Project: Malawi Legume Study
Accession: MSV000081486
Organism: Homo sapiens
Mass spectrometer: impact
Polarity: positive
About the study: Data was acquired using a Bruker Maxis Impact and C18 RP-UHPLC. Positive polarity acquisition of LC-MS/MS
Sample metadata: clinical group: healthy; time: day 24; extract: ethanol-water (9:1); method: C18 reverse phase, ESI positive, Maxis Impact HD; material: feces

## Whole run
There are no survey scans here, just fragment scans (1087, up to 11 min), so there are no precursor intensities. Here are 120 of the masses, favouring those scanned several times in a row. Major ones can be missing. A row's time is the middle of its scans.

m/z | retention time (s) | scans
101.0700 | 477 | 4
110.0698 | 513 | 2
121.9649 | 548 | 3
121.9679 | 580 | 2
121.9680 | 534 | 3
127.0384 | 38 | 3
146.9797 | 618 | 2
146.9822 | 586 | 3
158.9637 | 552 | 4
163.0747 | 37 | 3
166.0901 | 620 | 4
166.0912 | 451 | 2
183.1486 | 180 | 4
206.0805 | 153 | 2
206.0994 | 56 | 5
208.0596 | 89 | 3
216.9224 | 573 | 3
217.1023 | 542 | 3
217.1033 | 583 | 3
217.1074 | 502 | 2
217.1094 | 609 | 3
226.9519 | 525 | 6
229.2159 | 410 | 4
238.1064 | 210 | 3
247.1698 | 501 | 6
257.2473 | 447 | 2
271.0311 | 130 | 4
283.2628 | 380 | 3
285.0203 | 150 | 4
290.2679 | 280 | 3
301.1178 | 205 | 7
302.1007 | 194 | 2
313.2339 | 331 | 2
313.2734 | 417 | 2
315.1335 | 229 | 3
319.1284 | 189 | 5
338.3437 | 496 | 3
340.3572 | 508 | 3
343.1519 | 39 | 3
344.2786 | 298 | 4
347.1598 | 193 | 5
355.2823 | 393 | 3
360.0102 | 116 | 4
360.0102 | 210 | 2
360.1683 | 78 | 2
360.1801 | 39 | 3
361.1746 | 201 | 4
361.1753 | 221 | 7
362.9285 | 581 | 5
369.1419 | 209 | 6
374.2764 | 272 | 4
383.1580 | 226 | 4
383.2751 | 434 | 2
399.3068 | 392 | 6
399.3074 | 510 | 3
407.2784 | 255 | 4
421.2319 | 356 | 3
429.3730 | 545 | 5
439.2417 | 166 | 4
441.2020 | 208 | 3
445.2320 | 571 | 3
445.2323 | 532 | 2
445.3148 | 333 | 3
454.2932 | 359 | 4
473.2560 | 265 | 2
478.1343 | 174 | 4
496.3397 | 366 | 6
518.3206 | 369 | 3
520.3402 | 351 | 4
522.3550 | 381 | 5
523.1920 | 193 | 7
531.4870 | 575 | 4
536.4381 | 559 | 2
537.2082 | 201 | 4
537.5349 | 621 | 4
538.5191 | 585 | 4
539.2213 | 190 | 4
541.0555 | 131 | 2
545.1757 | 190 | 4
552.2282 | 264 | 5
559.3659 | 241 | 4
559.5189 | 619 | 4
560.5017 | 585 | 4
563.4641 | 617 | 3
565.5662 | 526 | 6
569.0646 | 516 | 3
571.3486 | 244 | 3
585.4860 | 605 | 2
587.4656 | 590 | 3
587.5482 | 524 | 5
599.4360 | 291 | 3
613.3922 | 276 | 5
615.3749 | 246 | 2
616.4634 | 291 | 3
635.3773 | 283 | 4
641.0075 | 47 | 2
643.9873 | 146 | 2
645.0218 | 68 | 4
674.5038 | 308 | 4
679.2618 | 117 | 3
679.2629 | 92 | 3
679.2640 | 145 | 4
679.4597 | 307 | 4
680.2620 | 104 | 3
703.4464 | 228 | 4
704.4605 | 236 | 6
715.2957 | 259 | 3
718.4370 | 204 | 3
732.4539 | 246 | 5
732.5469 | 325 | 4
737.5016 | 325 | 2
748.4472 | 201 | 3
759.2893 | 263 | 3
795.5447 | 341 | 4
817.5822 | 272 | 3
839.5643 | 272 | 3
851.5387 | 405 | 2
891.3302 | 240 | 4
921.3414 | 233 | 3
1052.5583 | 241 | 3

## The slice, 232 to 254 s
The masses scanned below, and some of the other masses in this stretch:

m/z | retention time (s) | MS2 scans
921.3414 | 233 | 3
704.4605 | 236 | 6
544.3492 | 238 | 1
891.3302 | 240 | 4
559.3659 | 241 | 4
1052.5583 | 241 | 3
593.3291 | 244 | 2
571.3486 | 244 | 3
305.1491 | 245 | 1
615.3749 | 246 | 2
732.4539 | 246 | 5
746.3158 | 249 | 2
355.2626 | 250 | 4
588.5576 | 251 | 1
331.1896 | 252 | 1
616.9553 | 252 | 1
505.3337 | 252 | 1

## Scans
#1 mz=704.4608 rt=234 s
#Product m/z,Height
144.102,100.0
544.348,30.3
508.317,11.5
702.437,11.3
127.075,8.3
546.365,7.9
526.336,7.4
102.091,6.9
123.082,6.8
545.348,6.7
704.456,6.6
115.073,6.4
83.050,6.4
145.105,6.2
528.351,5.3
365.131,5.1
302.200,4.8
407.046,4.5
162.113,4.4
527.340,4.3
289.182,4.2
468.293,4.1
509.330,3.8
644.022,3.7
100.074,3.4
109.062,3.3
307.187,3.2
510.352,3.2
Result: Ion formula probably C36H66NO12+.
Peaks:
704.456 = precursor
546.365 = C28H52NO9+
544.348 = C28H50NO9+
527.340 = C25H51O11+
526.336 = C28H48NO8+
289.182 = C18H25O3+
162.113 = C7H16NO3+
144.102 = C7H14NO2+
127.075 = C7H11O2+
102.091 = C5H12NO+
83.050 = C5H7O+

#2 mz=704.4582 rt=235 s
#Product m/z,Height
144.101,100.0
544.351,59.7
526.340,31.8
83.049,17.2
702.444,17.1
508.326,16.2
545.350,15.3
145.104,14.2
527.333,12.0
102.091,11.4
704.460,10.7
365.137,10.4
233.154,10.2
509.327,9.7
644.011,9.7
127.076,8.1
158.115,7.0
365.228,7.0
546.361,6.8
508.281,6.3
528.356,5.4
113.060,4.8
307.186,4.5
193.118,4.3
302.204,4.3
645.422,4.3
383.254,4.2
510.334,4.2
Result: Ion formula probably C36H66NO12+.
Peaks:
704.460 = precursor
645.422 = C34H61O11+ loss of C2H5NO
546.361 = C28H52NO9+
545.350 = C25H53O12+
544.351 = C28H50NO9+
528.356 = C28H50NO8+
526.340 = C28H48NO8+
365.228 = C28H29+
365.137 = C22H21O5+
233.154 = C15H21O2+
144.101 = C7H14NO2+
127.076 = C7H11O2+
113.060 = C6H9O2+
102.091 = C5H12NO+
83.049 = C5H7O+

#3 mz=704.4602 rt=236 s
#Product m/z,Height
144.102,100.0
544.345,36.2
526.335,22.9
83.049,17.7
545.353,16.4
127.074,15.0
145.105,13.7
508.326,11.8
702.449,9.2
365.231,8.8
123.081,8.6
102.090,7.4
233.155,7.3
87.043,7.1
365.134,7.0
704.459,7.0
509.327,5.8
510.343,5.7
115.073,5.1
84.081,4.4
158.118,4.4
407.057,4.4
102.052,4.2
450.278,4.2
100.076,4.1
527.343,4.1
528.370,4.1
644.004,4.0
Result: Ion formula probably C36H66NO12+.
Peaks:
704.459 = precursor
545.353 = C25H53O12+
527.343 = C25H51O11+
510.343 = C28H48NO7+
365.231 = C21H33O5+
233.155 = C15H21O2+
158.118 = C8H16NO2+
144.102 = C7H14NO2+
127.074 = C7H11O2+
123.081 = C8H11O+
100.076 = C5H10NO+
87.043 = C4H7O2+
84.081 = C5H10N+
83.049 = C5H7O+

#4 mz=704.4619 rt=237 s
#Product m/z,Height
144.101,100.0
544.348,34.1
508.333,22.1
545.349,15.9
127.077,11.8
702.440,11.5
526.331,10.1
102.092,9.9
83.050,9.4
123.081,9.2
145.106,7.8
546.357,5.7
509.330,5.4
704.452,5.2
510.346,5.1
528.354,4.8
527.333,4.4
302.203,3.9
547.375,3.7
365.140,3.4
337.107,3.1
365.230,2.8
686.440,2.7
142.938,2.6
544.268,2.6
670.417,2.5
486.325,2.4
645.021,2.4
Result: Ion formula probably C36H66NO12+.
Peaks:
704.452 = precursor
544.348 = C28H50NO9+
528.354 = C28H50NO8+
510.346 = C28H48NO7+
509.330 = C25H49O10+
144.101 = C7H14NO2+
123.081 = C8H11O+
102.092 = C5H12NO+
83.050 = C5H7O+

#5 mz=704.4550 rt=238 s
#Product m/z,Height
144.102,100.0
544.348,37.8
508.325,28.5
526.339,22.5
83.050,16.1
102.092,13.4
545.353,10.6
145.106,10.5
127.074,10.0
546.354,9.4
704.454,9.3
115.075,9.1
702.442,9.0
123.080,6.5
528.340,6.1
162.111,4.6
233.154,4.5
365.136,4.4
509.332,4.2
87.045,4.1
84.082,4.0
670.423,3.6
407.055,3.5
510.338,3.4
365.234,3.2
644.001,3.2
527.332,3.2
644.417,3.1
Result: Ion formula probably C36H66NO12+.
Peaks:
704.454 = precursor
544.348 = C28H50NO9+
528.340 = C24H50NO11+
526.339 = C28H48NO8+
509.332 = C25H49O10+
233.154 = C15H21O2+
162.111 = C7H16NO3+
144.102 = C7H14NO2+
127.074 = C7H11O2+
123.080 = C8H11O+
115.075 = C6H11O2+
102.092 = C5H12NO+
87.045 = C4H7O2+
83.050 = C5H7O+

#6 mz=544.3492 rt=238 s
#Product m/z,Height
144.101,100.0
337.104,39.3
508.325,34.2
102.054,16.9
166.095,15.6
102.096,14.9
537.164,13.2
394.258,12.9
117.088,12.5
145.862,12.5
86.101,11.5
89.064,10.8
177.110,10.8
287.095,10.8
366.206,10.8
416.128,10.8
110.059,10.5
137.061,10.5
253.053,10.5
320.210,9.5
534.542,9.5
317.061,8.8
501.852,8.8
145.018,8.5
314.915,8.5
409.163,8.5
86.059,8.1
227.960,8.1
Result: Ion formula probably C28H50NO9+.

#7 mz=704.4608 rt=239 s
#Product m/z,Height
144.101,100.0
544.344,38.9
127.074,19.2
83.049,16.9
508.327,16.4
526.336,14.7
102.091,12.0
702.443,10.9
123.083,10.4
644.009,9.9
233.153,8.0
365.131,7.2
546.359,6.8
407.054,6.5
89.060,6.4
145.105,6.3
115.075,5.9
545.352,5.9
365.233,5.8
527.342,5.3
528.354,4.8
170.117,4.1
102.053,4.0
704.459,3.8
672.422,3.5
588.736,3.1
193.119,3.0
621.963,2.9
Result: Ion formula probably C36H66NO12+.
Peaks:
704.459 = precursor
545.352 = C25H53O12+
528.354 = C28H50NO8+
526.336 = C28H48NO8+
365.233 = C21H33O5+
233.153 = C15H21O2+
170.117 = C9H16NO2+
144.101 = C7H14NO2+
127.074 = C7H11O2+
115.075 = C6H11O2+
102.091 = C5H12NO+
89.060 = C4H9O2+
83.049 = C5H7O+

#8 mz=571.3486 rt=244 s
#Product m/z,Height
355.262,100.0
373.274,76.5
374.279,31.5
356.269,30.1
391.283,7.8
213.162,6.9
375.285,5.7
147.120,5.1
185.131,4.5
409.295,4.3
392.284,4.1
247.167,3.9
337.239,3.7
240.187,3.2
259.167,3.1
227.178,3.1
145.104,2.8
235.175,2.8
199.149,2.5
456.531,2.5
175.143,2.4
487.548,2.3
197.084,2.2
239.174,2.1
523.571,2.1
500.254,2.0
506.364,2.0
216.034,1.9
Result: Composition C30H51O10+; not identified further.
Peaks:
409.295 = C24H41O5+
391.283 = C24H39O4+
373.274 = C24H37O3+

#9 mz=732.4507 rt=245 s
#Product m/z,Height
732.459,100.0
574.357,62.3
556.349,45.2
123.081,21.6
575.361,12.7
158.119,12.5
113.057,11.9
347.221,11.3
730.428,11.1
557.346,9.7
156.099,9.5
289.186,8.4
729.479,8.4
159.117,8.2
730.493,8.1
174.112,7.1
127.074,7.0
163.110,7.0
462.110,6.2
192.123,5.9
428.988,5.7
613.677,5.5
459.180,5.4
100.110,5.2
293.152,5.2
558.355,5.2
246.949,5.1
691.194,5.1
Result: Ion formula probably C37H66NO13+.
Peaks:
732.459 = precursor
574.357 = C29H52NO10+
556.349 = C29H50NO9+
347.221 = C21H31O4+
293.152 = C20H21O2+
192.123 = C8H18NO4+
174.112 = C8H16NO3+
159.117 = C12H15+
123.081 = C8H11O+

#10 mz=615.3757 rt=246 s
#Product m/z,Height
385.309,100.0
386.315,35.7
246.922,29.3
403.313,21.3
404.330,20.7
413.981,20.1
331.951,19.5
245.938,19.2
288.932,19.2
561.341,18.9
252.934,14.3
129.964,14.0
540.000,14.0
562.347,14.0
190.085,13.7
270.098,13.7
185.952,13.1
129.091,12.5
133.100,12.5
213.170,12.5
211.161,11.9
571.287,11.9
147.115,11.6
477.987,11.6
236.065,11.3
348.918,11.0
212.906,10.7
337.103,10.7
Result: Ion formula probably C32H55O11+.

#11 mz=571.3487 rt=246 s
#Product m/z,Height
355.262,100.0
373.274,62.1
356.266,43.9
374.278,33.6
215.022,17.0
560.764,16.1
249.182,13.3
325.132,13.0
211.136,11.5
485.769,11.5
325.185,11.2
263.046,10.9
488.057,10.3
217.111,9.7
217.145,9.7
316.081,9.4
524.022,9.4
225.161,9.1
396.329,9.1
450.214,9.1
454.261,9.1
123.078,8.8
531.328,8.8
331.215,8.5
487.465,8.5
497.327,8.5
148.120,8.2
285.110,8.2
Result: Composition C30H51O10+; not identified further. Much of the strong signal is not assigned to this ion.

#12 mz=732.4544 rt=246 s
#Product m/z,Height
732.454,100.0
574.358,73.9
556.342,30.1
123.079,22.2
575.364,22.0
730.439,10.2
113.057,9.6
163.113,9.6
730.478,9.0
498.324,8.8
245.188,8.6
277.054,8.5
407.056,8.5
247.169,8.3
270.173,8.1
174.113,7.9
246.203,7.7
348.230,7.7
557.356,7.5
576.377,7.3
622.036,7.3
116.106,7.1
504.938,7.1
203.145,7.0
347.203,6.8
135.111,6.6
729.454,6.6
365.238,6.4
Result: Ion formula probably C37H66NO13+.
Peaks:
732.454 = precursor
576.377 = C29H54NO10+
574.358 = C29H52NO10+
498.324 = C23H48NO10+
348.230 = C24H30NO+
347.203 = C24H27O2+
277.054 = C10H13O9+
247.169 = C16H23O2+
174.113 = C8H16NO3+
163.113 = C11H15O+
123.079 = C8H11O+

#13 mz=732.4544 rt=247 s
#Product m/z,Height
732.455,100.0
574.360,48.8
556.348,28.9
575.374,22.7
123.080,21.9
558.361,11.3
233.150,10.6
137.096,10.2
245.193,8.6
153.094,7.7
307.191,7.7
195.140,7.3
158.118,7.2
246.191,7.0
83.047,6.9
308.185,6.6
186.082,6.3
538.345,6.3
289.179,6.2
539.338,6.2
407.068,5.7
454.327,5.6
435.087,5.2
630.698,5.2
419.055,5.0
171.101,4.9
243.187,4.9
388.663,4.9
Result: Ion formula probably C37H66NO13+.
Peaks:
732.455 = precursor
574.360 = C29H52NO10+
556.348 = C29H50NO9+
308.185 = C17H26NO4+
307.191 = C18H27O4+
289.179 = C18H25O3+
195.140 = C12H19O2+
171.101 = C9H15O3+
158.118 = C8H16NO2+
137.096 = C9H13O+
123.080 = C8H11O+

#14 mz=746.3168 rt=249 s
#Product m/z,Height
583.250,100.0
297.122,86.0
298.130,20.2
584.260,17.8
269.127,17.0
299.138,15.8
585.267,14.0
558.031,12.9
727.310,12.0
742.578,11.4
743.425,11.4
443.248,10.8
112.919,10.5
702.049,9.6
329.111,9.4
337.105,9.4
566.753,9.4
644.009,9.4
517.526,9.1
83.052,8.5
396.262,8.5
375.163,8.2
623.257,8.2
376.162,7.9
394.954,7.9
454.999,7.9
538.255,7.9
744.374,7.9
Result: Precursor loses C6H10O5 to 584.260. Ranked ion formulas (unconfirmed): C41H48NO12+, score 0.14.

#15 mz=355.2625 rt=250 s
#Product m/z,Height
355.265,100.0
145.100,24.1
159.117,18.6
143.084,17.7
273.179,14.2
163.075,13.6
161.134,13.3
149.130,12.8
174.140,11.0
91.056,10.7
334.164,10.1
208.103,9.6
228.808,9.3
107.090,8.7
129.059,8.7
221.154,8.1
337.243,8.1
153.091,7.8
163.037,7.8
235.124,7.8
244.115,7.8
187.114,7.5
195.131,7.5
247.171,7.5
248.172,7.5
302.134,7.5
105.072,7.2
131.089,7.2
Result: Ion formula probably C24H35O2+.

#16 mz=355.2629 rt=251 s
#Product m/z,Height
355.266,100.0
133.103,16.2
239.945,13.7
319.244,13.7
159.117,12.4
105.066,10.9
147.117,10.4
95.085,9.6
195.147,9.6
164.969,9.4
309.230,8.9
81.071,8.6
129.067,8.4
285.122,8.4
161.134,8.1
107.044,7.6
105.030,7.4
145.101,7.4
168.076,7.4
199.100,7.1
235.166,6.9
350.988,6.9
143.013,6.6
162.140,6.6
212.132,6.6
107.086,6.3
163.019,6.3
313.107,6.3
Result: Ion formula probably C24H35O2+.

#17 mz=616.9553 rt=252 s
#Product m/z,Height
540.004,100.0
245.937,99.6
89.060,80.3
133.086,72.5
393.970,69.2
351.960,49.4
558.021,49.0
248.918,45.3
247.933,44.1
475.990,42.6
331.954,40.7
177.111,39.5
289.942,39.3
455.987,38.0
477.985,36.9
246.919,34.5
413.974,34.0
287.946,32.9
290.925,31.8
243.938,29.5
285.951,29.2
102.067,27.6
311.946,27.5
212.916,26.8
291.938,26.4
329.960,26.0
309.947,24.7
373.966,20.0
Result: Small ions: 89.060 C4H9O2+. Possible markers: 89.060 (polyethylene glycol unit).

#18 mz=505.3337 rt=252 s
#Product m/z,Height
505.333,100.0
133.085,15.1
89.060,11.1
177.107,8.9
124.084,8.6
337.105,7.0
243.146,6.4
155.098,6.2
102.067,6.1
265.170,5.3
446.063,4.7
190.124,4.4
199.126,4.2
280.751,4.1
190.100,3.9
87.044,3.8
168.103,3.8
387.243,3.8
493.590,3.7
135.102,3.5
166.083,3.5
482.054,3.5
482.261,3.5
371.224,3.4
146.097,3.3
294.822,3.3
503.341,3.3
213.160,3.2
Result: Small ions: 168.103 C9H14NO2+, 146.097 C10H12N+, 135.102 C6H15O3+, 89.060 C4H9O2+, 87.044 C4H7O2+. Possible markers: 89.060 (polyethylene glycol unit).

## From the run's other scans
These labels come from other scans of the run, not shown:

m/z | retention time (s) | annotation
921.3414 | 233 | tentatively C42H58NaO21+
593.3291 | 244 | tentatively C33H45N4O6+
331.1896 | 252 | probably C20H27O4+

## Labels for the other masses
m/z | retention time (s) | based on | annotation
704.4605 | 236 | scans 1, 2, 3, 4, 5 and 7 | tentatively C36H66NO12+
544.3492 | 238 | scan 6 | tentatively C28H50NO9+
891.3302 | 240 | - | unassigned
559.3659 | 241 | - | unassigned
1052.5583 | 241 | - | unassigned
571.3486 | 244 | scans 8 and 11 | C30H51O10+
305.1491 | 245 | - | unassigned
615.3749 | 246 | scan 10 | tentatively C32H55O11+
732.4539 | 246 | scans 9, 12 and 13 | tentatively C37H66NO13+
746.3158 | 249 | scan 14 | unassigned
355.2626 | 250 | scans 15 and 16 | tentatively C24H35O2+
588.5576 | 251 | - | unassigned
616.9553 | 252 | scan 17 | unassigned
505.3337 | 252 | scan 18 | unassigned